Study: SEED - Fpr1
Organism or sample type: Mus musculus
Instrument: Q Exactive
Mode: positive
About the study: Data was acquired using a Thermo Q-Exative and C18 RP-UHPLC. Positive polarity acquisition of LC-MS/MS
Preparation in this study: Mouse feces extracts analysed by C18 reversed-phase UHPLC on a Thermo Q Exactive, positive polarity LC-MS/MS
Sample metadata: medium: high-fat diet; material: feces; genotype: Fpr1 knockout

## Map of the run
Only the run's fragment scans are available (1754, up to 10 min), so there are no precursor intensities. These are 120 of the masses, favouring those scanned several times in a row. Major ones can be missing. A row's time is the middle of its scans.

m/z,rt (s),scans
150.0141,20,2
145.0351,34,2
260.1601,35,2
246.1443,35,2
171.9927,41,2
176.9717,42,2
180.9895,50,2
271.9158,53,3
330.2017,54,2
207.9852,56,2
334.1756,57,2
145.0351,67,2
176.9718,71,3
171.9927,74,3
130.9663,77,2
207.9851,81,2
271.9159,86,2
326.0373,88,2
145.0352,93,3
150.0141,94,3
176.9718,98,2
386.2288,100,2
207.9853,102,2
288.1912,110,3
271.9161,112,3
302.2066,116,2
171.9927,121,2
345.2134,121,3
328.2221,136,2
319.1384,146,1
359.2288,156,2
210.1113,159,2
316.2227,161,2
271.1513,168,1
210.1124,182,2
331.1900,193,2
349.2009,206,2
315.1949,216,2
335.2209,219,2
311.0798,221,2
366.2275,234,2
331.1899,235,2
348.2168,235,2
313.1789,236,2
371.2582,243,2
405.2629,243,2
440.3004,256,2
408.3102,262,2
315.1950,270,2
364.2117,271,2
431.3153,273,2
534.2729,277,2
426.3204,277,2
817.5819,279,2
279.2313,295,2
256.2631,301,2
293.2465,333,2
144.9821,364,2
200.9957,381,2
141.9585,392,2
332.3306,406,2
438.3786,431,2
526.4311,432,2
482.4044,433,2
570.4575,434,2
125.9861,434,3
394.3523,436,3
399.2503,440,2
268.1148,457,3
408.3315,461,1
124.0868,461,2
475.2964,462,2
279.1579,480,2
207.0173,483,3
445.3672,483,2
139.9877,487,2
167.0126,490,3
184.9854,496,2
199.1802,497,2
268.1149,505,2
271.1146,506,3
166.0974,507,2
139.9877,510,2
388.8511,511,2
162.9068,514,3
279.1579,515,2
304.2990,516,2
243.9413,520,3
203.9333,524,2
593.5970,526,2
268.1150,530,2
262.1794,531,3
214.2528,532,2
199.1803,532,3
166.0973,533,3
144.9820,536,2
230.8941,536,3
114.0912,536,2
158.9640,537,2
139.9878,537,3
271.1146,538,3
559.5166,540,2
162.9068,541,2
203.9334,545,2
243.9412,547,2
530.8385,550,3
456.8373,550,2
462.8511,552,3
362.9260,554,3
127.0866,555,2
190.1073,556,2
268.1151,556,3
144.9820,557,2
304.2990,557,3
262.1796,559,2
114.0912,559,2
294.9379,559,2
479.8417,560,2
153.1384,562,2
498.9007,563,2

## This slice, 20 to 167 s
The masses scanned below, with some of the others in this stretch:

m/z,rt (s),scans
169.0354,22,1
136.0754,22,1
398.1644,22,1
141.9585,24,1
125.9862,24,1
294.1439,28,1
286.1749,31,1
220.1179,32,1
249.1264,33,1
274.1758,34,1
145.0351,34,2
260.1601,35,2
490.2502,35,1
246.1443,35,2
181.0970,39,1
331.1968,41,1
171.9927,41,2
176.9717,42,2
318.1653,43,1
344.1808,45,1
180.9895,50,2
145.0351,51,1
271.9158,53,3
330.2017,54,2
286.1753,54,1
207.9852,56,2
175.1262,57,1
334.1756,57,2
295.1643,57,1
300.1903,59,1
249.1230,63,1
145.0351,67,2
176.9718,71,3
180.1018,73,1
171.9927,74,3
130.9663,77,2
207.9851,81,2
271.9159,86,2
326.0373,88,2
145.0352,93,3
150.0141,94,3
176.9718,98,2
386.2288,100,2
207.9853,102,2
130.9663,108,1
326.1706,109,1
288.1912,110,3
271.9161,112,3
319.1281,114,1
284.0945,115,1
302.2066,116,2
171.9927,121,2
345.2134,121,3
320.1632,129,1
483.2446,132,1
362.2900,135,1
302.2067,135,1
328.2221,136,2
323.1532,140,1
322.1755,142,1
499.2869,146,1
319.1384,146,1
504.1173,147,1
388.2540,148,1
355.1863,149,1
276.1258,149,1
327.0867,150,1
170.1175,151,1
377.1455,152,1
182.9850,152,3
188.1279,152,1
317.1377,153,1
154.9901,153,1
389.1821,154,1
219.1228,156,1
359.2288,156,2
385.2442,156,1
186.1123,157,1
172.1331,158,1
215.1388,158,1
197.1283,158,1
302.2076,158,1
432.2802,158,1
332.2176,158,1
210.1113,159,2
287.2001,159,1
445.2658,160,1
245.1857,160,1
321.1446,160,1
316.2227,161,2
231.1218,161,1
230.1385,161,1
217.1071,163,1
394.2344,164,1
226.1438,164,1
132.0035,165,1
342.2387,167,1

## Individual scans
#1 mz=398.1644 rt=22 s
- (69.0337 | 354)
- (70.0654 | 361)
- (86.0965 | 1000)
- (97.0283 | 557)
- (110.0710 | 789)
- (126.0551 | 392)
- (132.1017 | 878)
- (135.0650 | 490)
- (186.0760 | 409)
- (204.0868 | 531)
Small ions: 132.1017 C6H14NO2+, 126.0551 C6H8NO2+, 110.0710 C5H8N3+, 97.0283 C5H5O2+, 86.0965 C5H12N+, 70.0654 C4H8N+, 69.0337 C4H5O+. Commonly read as 110.0710 (histidine immonium), 86.0965 (leucine or isoleucine immonium), 70.0654 (proline immonium), though other structures fit. No formula scored well. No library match.

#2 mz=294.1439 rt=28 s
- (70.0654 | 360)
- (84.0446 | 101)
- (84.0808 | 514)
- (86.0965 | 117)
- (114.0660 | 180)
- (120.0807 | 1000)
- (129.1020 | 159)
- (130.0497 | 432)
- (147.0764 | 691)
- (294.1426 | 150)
Level 3: C14H19N3O4 | [M+H]+ | Phe-Gln or isomer | NC(=O)CCC(NC(=O)C(N)Cc1ccccc1)C(=O)O. (Carboxylic acids and derivatives).
Annotated peaks:
- 84.0446 C4H6NO+
- 84.0808 C5H10N+
- 86.0965 C5H12N+
- 120.0807 C8H10N+
- 129.1020 C6H13N2O+
- 130.0497 C5H8NO3+
- 147.0764 C5H11N2O3+
- 294.1426 C14H20N3O4+ precursor

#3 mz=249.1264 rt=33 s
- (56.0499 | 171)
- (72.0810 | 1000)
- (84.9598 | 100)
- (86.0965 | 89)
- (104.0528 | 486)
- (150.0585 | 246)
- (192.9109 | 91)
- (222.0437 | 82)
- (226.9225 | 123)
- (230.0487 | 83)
Ion C10H21N2O3S+, likely [M+H]+ of C10H20N2O3S; structure open.
Annotated peaks:
- 56.0499 C3H6N+
- 72.0810 C4H10N+
- 86.0965 C5H12N+
- 104.0528 C4H10NS+
- 150.0585 C5H12NO2S+ loss of C5H9NO

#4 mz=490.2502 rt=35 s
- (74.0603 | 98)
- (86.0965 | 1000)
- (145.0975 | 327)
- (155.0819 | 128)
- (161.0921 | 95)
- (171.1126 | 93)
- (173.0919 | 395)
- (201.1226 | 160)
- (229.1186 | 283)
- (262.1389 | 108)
Ion C20H36N5O9+, likely [M+H]+ of C20H35N5O9; structure open. Likely class: Polypeptides.
Annotated peaks:
- 74.0603 C3H8NO+
- 86.0965 C5H12N+
- 145.0975 C6H13N2O2+
- 155.0819 C7H11N2O2+
- 161.0921 C6H13N2O3+
- 171.1126 C8H15N2O2+
- 173.0919 C7H13N2O3+
- 201.1226 C9H17N2O3+
- 229.1186 C10H17N2O4+
- 262.1389 C10H20N3O5+

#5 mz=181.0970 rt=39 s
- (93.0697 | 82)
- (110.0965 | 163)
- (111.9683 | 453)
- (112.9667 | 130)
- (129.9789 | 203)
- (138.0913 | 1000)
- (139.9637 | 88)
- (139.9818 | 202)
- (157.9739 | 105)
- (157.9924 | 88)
Composition C9H13N2O2+; not identified further.
Annotated peaks:
- 93.0697 C7H9+ loss of C2H4N2O2
- 110.0965 C7H12N+ loss of C2HNO2
- 138.0913 C8H12NO+ loss of HNCO

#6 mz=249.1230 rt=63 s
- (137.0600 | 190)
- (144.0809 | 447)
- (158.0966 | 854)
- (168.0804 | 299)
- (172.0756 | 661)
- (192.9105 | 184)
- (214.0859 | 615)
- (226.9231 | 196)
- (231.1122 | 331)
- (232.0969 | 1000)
Ion C13H17N2O3+, likely [M+H]+ of C13H16N2O3; structure open.
Structure candidates for C13H16N2O3 [M+H]+, most likely first:
- 0.19 2-amino-3-[2-(2-hydroxyethyl)-1H-indol-3-yl]propanoic acid, NC(Cc1c(CCO)[nH]c2ccccc12)C(=O)O
- 0.03 NC(CC12OCCC1Nc1ccccc12)C(=O)O
- 0.03 NC(CC12CCOC1Nc1ccccc12)C(=O)O
- 0.75 not listed
Annotated peaks:
- 137.0600 C8H9O2+
- 144.0809 C10H10N+
- 158.0966 C11H12N+ loss of C2H5NO3
- 168.0804 C12H10N+
- 172.0756 C11H10NO+ loss of C2H7NO2
- 214.0859 C13H12NO2+ loss of H2O + NH3
- 231.1122 C13H15N2O2+ loss of H2O
- 232.0969 C13H14NO3+ loss of NH3

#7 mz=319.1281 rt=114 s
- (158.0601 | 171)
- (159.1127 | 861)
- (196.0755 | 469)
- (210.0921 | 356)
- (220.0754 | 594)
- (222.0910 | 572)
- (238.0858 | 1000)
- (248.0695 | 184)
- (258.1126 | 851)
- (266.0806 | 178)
Composition C16H19N2O5+; not identified further. A better scan would help confirm this.
Annotated peaks:
- 158.0601 C10H8NO+
- 196.0755 C13H10NO+
- 210.0921 C14H12NO+
- 220.0754 C15H10NO+
- 222.0910 C15H12NO+
- 238.0858 C15H12NO2+
- 258.1126 C15H16NO3+ loss of CH3NO2
- 266.0806 C16H12NO3+ loss of 2 H2O + NH3

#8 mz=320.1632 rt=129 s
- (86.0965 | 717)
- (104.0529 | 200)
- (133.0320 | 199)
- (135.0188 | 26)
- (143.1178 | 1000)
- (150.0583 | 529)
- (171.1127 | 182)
Ion C13H26N3O4S+, likely [M+H]+ of C13H25N3O4S; structure open.
Structure candidates for C13H25N3O4S [M+H]+, most likely first:
- 0.17 Gly-Ile-Met, CCC(C)C(NC(=O)CN)C(=O)NC(CCSC)C(=O)O
- 0.83 not listed
Annotated peaks:
- 86.0965 C5H12N+
- 104.0529 C4H10NS+
- 133.0320 C5H9O2S+
- 143.1178 C7H15N2O+
- 150.0583 C5H12NO2S+
- 171.1127 C8H15N2O2+

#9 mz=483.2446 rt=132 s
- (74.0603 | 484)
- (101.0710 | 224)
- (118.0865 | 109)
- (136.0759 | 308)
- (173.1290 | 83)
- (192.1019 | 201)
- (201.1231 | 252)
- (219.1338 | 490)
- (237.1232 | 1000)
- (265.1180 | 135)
Small ions: 136.0759 C8H10NO+, 118.0865 C5H12NO2+, 101.0710 C4H9N2O+, 74.0603 C3H8NO+. Commonly read as 136.0759 (tyrosine immonium), though other structures fit. Tentative formulas, best first: C22H35N4O8+, score 0.20. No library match.

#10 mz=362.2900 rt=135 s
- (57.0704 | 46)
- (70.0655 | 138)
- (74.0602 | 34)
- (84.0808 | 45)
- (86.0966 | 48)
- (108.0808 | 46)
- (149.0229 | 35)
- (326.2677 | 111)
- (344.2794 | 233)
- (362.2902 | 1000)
Ion C19H40NO5+, likely [M+H]+ of C19H39NO5; structure open.
Annotated peaks:
- 57.0704 C4H9+
- 70.0655 C4H8N+
- 74.0602 C3H8NO+
- 84.0808 C5H10N+
- 86.0966 C5H12N+
- 108.0808 C7H10N+
- 326.2677 C19H36NO3+ loss of 2 H2O
- 344.2794 C19H38NO4+ loss of H2O
- 362.2902 C19H40NO5+ precursor

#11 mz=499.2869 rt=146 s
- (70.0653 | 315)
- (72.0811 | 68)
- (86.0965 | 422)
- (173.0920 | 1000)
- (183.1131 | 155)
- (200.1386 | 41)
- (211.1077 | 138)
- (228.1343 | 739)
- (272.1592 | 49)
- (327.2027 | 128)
Ion C22H39N6O7+, likely [M+H]+ of C22H38N6O7; structure open. Likely class: Polypeptides.
Annotated peaks:
- 70.0653 C4H8N+
- 72.0811 C4H10N+
- 86.0965 C5H12N+
- 173.0920 C7H13N2O3+
- 183.1131 C9H15N2O2+
- 200.1386 C9H18N3O2+
- 211.1077 C10H15N2O3+
- 228.1343 C10H18N3O3+
- 327.2027 C15H27N4O4+

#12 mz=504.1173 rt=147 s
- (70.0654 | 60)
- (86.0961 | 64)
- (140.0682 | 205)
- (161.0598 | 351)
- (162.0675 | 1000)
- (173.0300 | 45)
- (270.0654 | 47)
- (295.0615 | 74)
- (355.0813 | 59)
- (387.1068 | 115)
Small ions: 86.0961 C5H12N+, 70.0654 C4H8N+. Tentative formulas, best first: C25H24NNaO7P+, score 0.18. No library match.

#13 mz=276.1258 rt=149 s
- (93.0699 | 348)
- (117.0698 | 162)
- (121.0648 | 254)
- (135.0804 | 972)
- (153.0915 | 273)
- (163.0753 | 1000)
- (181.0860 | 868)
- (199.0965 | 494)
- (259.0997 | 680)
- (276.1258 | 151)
Ion C12H22NO4S+, likely [M+NH4]+ of C12H18O4S; structure open.
Annotated peaks:
- 93.0699 C7H9+
- 117.0698 C9H9+
- 121.0648 C8H9O+
- 135.0804 C9H11O+
- 153.0915 C9H13O2+
- 163.0753 C10H11O2+
- 181.0860 C10H13O3+
- 199.0965 C10H15O4+ loss of C2H7NS
- 259.0997 C12H19O4S+ loss of NH3
- 276.1258 C12H22NO4S+ precursor

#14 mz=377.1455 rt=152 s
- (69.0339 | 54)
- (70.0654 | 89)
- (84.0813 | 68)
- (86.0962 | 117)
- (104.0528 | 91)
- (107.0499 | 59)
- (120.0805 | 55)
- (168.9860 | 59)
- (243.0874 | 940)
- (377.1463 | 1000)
Tentatively Riboflavin, Cc1cc2nc3c(=O)[nH]c(=O)nc-3n(CC(O)C(O)C(O)CO)c2cc1C (C17H20N4O6, [M+H]+). Likely class: Pteridines and derivatives.
Structure candidates for C17H20N4O6 [M+H]+, most likely first:
- 0.69 Riboflavin, Cc1cc2nc3c(=O)[nH]c(=O)nc-3n(CC(O)C(O)C(O)CO)c2cc1C
- 0.08 Cc1cc2nc(-c3nnco3)c(=O)n(CC(O)C(O)C(O)CO)c2cc1C
- 0.07 Cc1cccc2c1nc1c(=O)n(C)c(=O)nc-1n2CC(O)C(O)C(O)CO
- 0.06 Cc1cc2nc3[nH]c(=O)n(CC(O)C(O)C(O)CO)c(=O)c3nc2cc1C
- 0.10 not listed
Annotated peaks:
- 69.0339 C4H5O+
- 70.0654 C4H8N+
- 84.0813 C5H10N+
- 86.0962 C5H12N+
- 107.0499 C7H7O+
- 120.0805 C8H10N+
- 243.0874 C12H11N4O2+
- 377.1463 C17H21N4O6+ precursor

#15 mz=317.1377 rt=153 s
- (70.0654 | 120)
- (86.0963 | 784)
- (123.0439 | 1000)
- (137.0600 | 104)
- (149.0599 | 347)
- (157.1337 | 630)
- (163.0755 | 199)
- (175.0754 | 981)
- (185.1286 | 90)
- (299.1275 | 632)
Losses from the precursor: H2O to 299.1275. Small ions: 157.1337 C8H17N2O+, 137.0600 C8H9O2+, 123.0439 C7H7O2+, 86.0963 C5H12N+, 70.0654 C4H8N+. Commonly read as 86.0963 (leucine or isoleucine immonium), though other structures fit. Tentative formulas, best first: C12H22N4O4P+, score 0.40. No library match.

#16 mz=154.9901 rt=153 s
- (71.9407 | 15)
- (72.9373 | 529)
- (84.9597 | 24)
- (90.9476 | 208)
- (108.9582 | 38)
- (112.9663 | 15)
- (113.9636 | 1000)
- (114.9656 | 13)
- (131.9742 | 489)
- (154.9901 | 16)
Likely inorganic or metal-containing ion.

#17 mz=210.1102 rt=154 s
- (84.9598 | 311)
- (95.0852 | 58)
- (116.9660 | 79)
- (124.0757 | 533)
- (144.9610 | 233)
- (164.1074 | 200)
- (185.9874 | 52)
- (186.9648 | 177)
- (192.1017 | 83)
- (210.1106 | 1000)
Small ions: 95.0852 C7H11+. No formula scored well. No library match.

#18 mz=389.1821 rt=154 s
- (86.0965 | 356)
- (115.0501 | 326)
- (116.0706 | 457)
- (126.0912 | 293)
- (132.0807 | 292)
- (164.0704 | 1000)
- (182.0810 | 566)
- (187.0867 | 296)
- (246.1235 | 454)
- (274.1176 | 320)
Ion C19H25N4O5+, likely [M+H]+ of C19H24N4O5; structure open. Likely class: Carboxylic acids and derivatives.
Structure candidates for C19H24N4O5 [M+H]+, most likely first:
- 0.15 NC(CO)C(=O)NC(Cc1c[nH]c2ccccc12)C(=O)N1CCCC1C(=O)O
- 0.04 NC(Cc1c[nH]c2ccccc12)C(=O)NC(CO)C(=O)N1CCCC1C(=O)O
- 0.81 not listed
Annotated peaks:
- 86.0965 C5H12N+
- 115.0501 C4H7N2O2+
- 116.0706 C5H10NO2+
- 126.0912 C7H12NO+
- 132.0807 C9H10N+
- 164.0704 C9H10NO2+
- 182.0810 C9H12NO3+
- 187.0867 C11H11N2O+
- 246.1235 C13H16N3O2+
- 274.1176 C14H16N3O3+

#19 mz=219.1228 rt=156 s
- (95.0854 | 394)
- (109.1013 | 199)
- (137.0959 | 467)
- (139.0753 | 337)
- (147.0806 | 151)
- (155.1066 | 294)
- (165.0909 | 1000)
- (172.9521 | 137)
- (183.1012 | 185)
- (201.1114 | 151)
Ion C10H19O5+, likely [M+H]+ of C10H18O5; structure open.
Structure candidates for C10H18O5 [M+H]+, most likely first:
- 0.06 Hydroxysebacic acid, O=C(O)CCCCCCC(O)CC(=O)O
- 0.04 5-Hydroxysebacate, O=C(O)CCCCC(O)CCCC(=O)O
- 0.90 not listed
Annotated peaks:
- 95.0854 C7H11+
- 109.1013 C8H13+
- 137.0959 C9H13O+
- 139.0753 C8H11O2+
- 147.0806 C10H11O+
- 155.1066 C9H15O2+ loss of CH2O2 + H2O
- 165.0909 C10H13O2+ loss of 3 H2O
- 183.1012 C10H15O3+ loss of 2 H2O
- 201.1114 C10H17O4+ loss of H2O

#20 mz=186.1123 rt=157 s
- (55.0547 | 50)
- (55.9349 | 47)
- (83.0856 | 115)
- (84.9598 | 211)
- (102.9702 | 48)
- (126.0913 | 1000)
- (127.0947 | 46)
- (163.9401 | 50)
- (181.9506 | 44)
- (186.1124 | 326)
Ion C9H16NO3+, likely [M+H]+ of C9H15NO3; structure open. A better scan would help confirm this.
Annotated peaks:
- 55.0547 C4H7+
- 83.0856 C6H11+
- 126.0913 C7H12NO+ loss of C2H4O2
- 186.1124 C9H16NO3+ precursor

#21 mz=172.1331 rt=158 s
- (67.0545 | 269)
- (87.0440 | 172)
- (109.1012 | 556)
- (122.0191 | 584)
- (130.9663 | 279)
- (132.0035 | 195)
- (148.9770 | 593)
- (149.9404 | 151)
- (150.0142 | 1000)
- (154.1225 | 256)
Composition C9H18NO2+; not identified further. Some main peaks are unassigned, so the spectrum may be mixed.

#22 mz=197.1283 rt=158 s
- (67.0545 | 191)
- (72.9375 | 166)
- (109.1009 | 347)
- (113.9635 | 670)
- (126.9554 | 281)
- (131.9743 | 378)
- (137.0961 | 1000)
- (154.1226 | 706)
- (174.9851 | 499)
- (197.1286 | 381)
Tentative composition C10H17N2O2+.
Structure candidates for C10H16N2O2 [M+H]+, most likely first:
- 0.07 Astroyurea, CC=CC1COC2(C)NC(=O)NCC12
- 0.06 9-methyl-1,3-diazaspiro[5.5]undecane-2,4-dione, CC1CCC2(CC1)CC(=O)NC(=O)N2
- 0.05 Akodionine, CC(C)C1NC(=O)N2C(=O)CCCC12
- 0.82 not listed
Annotated peaks:
- 67.0545 C5H7+
- 109.1009 C8H13+ loss of C2H4N2O2
- 137.0961 C9H13O+ loss of CH4N2O
- 154.1226 C9H16NO+ loss of HNCO
- 197.1286 C10H17N2O2+ precursor

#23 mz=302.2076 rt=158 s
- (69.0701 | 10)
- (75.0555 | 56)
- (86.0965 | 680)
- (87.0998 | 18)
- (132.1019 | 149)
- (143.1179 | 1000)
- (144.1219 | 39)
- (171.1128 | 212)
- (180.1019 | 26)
Ion C14H28N3O4+, likely [M+H]+ of C14H27N3O4; structure open.
Structure candidates for C14H27N3O4 [M+H]+, most likely first:
- 0.17 Gly-Ile-Ile, CCC(C)C(NC(=O)C(NC(=O)CN)C(C)CC)C(=O)O
- 0.05 Gly-Leu-Ile, CCC(C)C(NC(=O)C(CC(C)C)NC(=O)CN)C(=O)O
- 0.04 Gly-Ile-Leu, CCC(C)C(NC(=O)CN)C(=O)NC(CC(C)C)C(=O)O
- 0.74 not listed
Annotated peaks:
- 75.0555 C2H7N2O+
- 86.0965 C5H12N+
- 132.1019 C6H14NO2+
- 143.1179 C7H15N2O+
- 171.1128 C8H15N2O2+

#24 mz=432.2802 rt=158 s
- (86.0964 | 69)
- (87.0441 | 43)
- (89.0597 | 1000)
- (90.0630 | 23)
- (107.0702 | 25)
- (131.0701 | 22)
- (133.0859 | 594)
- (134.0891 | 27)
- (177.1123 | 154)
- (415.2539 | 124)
Likely Nonaethylene glycol, OCCOCCOCCOCCOCCOCCOCCOCCOCCO (C18H38O10, [M+NH4]+). Likely class: Organooxygen compounds.
Structure candidates for C18H38O10 [M+NH4]+, most likely first:
- 0.88 Nonaethylene glycol, OCCOCCOCCOCCOCCOCCOCCOCCOCCO
- 0.12 not listed
Annotated peaks:
- 87.0441 C4H7O2+
- 89.0597 C4H9O2+ from *CCOCCO
- 133.0859 C6H13O3+ from *CCOCCOCCO
- 177.1123 C8H17O4+ from *CCOCCOCCOCCO
- 415.2539 C18H39O10+ loss of NH3

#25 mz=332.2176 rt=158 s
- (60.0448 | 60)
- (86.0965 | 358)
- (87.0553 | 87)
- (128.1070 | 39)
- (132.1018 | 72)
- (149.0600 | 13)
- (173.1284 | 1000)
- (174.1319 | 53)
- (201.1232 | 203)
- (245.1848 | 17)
Ion C15H30N3O5+, likely [M+H]+ of C15H29N3O5; structure open. Likely class: Carboxylic acids and derivatives.
Structure candidates for C15H29N3O5 [M+H]+, most likely first:
- 0.16 Ser-Ile-Ile, CCC(C)C(NC(=O)C(NC(=O)C(N)CO)C(C)CC)C(=O)O
- 0.10 Ser-Ile-Leu, CCC(C)C(NC(=O)C(N)CO)C(=O)NC(CC(C)C)C(=O)O
- 0.04 Ser-Leu-Leu, CC(C)CC(NC(=O)C(CC(C)C)NC(=O)C(N)CO)C(=O)O
- 0.04 Ser-Leu-Ile, CCC(C)C(NC(=O)C(CC(C)C)NC(=O)C(N)CO)C(=O)O
- 0.66 not listed
Annotated peaks:
- 60.0448 C2H6NO+
- 86.0965 C5H12N+
- 87.0553 C3H7N2O+
- 132.1018 C6H14NO2+
- 173.1284 C8H17N2O2+
- 201.1232 C9H17N2O3+

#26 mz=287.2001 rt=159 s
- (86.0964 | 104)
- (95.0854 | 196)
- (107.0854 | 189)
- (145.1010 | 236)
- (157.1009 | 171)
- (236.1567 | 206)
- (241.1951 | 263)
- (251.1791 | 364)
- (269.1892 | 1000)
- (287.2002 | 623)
Losses from the precursor: H2O to 269.1892, 2 H2O to 251.1791, CH2O2 to 241.1951. Small ions: 157.1009 C12H13+, 145.1010 C11H13+, 107.0854 C8H11+, 95.0854 C7H11+, 86.0964 C5H12N+. No formula scored well. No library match.

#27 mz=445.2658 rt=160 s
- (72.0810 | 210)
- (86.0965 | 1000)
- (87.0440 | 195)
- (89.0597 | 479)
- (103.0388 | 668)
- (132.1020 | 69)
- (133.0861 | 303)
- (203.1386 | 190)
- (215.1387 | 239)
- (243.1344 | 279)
Ion C20H37N4O7+, likely [M+H]+ of C20H36N4O7; structure open.
Annotated peaks:
- 72.0810 C4H10N+
- 86.0965 C5H12N+
- 87.0440 C4H7O2+
- 89.0597 C4H9O2+
- 103.0388 C4H7O3+
- 132.1020 C6H14NO2+
- 133.0861 C6H13O3+
- 203.1386 C9H19N2O3+
- 215.1387 C10H19N2O3+
- 243.1344 C11H19N2O4+

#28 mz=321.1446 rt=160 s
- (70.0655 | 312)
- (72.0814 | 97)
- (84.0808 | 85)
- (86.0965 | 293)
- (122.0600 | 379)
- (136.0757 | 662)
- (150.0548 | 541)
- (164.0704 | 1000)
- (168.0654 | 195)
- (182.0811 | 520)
Composition C16H21N2O5+; not identified further. A better scan would help confirm this.
Annotated peaks:
- 70.0655 C4H8N+
- 72.0814 C4H10N+
- 84.0808 C5H10N+
- 86.0965 C5H12N+
- 122.0600 C7H8NO+
- 136.0757 C8H10NO+
- 150.0548 C8H8NO2+
- 164.0704 C9H10NO2+
- 168.0654 C8H10NO3+
- 182.0811 C9H12NO3+

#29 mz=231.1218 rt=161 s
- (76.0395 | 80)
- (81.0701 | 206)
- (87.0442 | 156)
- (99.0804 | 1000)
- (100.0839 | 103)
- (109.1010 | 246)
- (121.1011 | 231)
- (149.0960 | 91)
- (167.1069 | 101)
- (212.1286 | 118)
Ion C11H19O5+, likely [M+H]+ of C11H18O5; structure open.
Annotated peaks:
- 81.0701 C6H9+
- 87.0442 C4H7O2+
- 99.0804 C6H11O+
- 109.1010 C8H13+
- 121.1011 C9H13+
- 149.0960 C10H13O+
- 167.1069 C10H15O2+ loss of CH2O2 + H2O

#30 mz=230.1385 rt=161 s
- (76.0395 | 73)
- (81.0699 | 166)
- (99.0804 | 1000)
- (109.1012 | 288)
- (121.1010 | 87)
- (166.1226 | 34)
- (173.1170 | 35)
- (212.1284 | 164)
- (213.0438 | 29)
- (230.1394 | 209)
Composition C11H20NO4+; not identified further. Likely class: Carboxylic acids and derivatives.
Annotated peaks:
- 76.0395 C2H6NO2+
- 81.0699 C6H9+
- 99.0804 C6H11O+
- 109.1012 C8H13+
- 121.1010 C9H13+
- 212.1284 C11H18NO3+ loss of H2O
- 230.1394 C11H20NO4+ precursor

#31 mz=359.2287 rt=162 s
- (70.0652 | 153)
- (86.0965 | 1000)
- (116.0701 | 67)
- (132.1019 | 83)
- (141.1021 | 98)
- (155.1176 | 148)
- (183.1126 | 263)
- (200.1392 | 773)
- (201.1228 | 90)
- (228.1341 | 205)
[M+H]+ of C16H30N4O5; a weak lead is Asn-Leu-Ile, CCC(C)C(NC(=O)C(CC(C)C)NC(=O)C(N)CC(N)=O)C(=O)O or something close to it. Likely class: Polypeptides.
Annotated peaks:
- 70.0652 C4H8N+
- 86.0965 C5H12N+
- 116.0701 C5H10NO2+
- 132.1019 C6H14NO2+
- 141.1021 C7H13N2O+
- 155.1176 C8H15N2O+
- 183.1126 C9H15N2O2+
- 200.1392 C9H18N3O2+
- 201.1228 C9H17N2O3+
- 228.1341 C10H18N3O3+

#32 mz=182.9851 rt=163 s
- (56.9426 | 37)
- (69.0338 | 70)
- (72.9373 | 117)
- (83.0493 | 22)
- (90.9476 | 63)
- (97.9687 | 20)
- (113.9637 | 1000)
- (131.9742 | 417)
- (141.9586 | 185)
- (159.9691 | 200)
Likely inorganic or metal-containing ion.

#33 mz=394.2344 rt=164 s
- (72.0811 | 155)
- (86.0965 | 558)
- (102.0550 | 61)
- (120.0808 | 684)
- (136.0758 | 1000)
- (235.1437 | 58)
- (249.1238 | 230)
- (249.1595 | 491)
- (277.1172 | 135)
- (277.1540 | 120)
Ion C20H32N3O5+, likely [M+H]+ of C20H31N3O5; structure open.
Structure candidates for C20H31N3O5 [M+H]+, most likely first:
- 0.07 Tyr-Val-Leu, CC(C)CC(NC(=O)C(NC(=O)C(N)Cc1ccc(O)cc1)C(C)C)C(=O)O
- 0.03 Val-Tyr-Ile, CCC(C)C(NC(=O)C(Cc1ccc(O)cc1)NC(=O)C(N)C(C)C)C(=O)O
- 0.90 not listed
Annotated peaks:
- 72.0811 C4H10N+
- 86.0965 C5H12N+
- 102.0550 C4H8NO2+
- 120.0808 C8H10N+
- 136.0758 C8H10NO+
- 235.1437 C13H19N2O2+
- 249.1238 C13H17N2O3+
- 249.1595 C14H21N2O2+
- 277.1172 C14H17N2O4+
- 277.1540 C15H21N2O3+

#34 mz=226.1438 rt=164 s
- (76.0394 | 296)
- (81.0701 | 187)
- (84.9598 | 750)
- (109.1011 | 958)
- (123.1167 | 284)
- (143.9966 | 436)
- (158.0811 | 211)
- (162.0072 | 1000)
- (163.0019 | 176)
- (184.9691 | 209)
Composition C12H20NO3+; not identified further. A better scan would help confirm this. Some main peaks are unassigned, so the spectrum may be mixed.

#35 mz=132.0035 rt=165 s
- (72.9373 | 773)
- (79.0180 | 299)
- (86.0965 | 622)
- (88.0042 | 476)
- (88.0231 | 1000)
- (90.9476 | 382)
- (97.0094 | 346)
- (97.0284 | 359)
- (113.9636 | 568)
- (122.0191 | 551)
No formula scored well. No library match.

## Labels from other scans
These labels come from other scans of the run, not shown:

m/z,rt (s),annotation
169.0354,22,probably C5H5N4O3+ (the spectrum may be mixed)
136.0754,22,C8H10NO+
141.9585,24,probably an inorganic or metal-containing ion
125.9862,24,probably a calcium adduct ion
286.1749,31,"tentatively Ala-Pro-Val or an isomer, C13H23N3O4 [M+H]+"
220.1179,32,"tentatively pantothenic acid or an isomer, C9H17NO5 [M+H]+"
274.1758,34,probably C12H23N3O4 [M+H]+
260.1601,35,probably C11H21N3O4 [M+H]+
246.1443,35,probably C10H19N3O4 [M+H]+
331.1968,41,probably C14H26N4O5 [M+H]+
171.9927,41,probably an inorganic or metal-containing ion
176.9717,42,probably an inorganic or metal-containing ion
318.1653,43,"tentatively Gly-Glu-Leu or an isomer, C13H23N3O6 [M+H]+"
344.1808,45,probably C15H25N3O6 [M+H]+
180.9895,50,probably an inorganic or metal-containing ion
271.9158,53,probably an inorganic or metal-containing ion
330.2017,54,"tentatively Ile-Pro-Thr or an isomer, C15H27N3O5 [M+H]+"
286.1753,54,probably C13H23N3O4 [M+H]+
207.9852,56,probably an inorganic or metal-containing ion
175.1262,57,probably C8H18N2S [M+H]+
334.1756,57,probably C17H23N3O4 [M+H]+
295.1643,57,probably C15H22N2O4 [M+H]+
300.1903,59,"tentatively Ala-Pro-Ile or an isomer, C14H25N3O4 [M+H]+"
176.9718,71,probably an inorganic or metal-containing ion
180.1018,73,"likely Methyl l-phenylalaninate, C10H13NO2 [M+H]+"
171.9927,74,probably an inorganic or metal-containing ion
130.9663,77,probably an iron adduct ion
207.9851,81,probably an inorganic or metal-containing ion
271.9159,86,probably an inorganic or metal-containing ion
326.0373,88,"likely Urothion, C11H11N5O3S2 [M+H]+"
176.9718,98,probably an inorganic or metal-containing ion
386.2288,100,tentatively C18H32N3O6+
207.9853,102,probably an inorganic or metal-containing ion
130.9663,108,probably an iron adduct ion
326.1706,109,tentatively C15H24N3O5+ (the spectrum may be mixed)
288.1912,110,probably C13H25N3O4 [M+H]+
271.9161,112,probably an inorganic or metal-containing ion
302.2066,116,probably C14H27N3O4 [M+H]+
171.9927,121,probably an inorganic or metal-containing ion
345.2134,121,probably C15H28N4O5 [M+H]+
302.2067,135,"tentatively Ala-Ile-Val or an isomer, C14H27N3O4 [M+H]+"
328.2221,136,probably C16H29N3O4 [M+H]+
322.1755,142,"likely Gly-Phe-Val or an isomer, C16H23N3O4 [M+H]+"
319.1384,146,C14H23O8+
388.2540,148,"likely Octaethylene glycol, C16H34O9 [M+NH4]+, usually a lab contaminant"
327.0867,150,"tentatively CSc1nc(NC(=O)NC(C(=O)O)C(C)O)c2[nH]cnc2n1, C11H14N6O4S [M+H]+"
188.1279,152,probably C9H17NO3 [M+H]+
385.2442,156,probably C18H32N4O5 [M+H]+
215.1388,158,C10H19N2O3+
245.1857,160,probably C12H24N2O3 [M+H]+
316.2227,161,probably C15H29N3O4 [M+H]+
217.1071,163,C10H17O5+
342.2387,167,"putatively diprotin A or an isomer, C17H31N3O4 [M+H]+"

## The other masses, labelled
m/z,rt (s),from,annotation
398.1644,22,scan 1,not assigned
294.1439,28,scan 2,"tentatively Phe-Gln or an isomer, C14H19N3O4 [M+H]+"
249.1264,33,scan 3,probably C10H20N2O3S [M+H]+
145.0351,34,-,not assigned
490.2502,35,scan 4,probably C20H35N5O9 [M+H]+
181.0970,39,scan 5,C9H13N2O2+
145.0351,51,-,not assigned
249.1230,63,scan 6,probably C13H16N2O3 [M+H]+
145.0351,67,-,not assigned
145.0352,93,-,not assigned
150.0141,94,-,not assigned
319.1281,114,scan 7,probably C16H19N2O5+
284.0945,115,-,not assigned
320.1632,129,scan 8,probably C13H25N3O4S [M+H]+
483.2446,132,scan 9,not assigned
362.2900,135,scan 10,probably C19H39NO5 [M+H]+
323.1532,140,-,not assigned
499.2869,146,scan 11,probably C22H38N6O7 [M+H]+
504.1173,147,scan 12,not assigned
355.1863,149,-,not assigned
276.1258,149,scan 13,probably C12H18O4S [M+NH4]+
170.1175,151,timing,probably [M+H-H2O]+ of the molecule that gives 188.1279 (C9H17NO3)
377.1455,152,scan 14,"tentatively Riboflavin, C17H20N4O6 [M+H]+"
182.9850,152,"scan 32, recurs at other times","probably an inorganic or metal-containing ion (perhaps background, or a peak's tail)"
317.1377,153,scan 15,not assigned
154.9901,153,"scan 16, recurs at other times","probably an inorganic or metal-containing ion (perhaps background, or a peak's tail)"
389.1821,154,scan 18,probably C19H24N4O5 [M+H]+
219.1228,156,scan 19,probably C10H18O5 [M+H]+
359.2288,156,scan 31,"tentatively Asn-Leu-Ile or an isomer, C16H30N4O5 [M+H]+"
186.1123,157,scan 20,probably C9H15NO3 [M+H]+
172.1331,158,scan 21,probably C9H18NO2+ (the spectrum may be mixed)
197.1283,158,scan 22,tentatively C10H17N2O2+
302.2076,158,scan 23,probably C14H27N3O4 [M+H]+
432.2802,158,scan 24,"likely Nonaethylene glycol, C18H38O10 [M+NH4]+, usually a lab contaminant"
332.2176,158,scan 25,probably C15H29N3O5 [M+H]+
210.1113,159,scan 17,not assigned
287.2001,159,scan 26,not assigned
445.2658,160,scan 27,probably C20H36N4O7 [M+H]+
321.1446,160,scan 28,probably C16H21N2O5+
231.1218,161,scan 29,probably C11H18O5 [M+H]+
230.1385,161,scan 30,C11H20NO4+
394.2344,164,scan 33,probably C20H31N3O5 [M+H]+
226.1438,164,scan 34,probably C12H20NO3+ (the spectrum may be mixed)
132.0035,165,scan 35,not assigned

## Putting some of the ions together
- At 152 s, 2 masses probably come from one molecule, C9H17NO3: 188.1279 [M+H]+ and 170.1175 [M+H-H2O]+.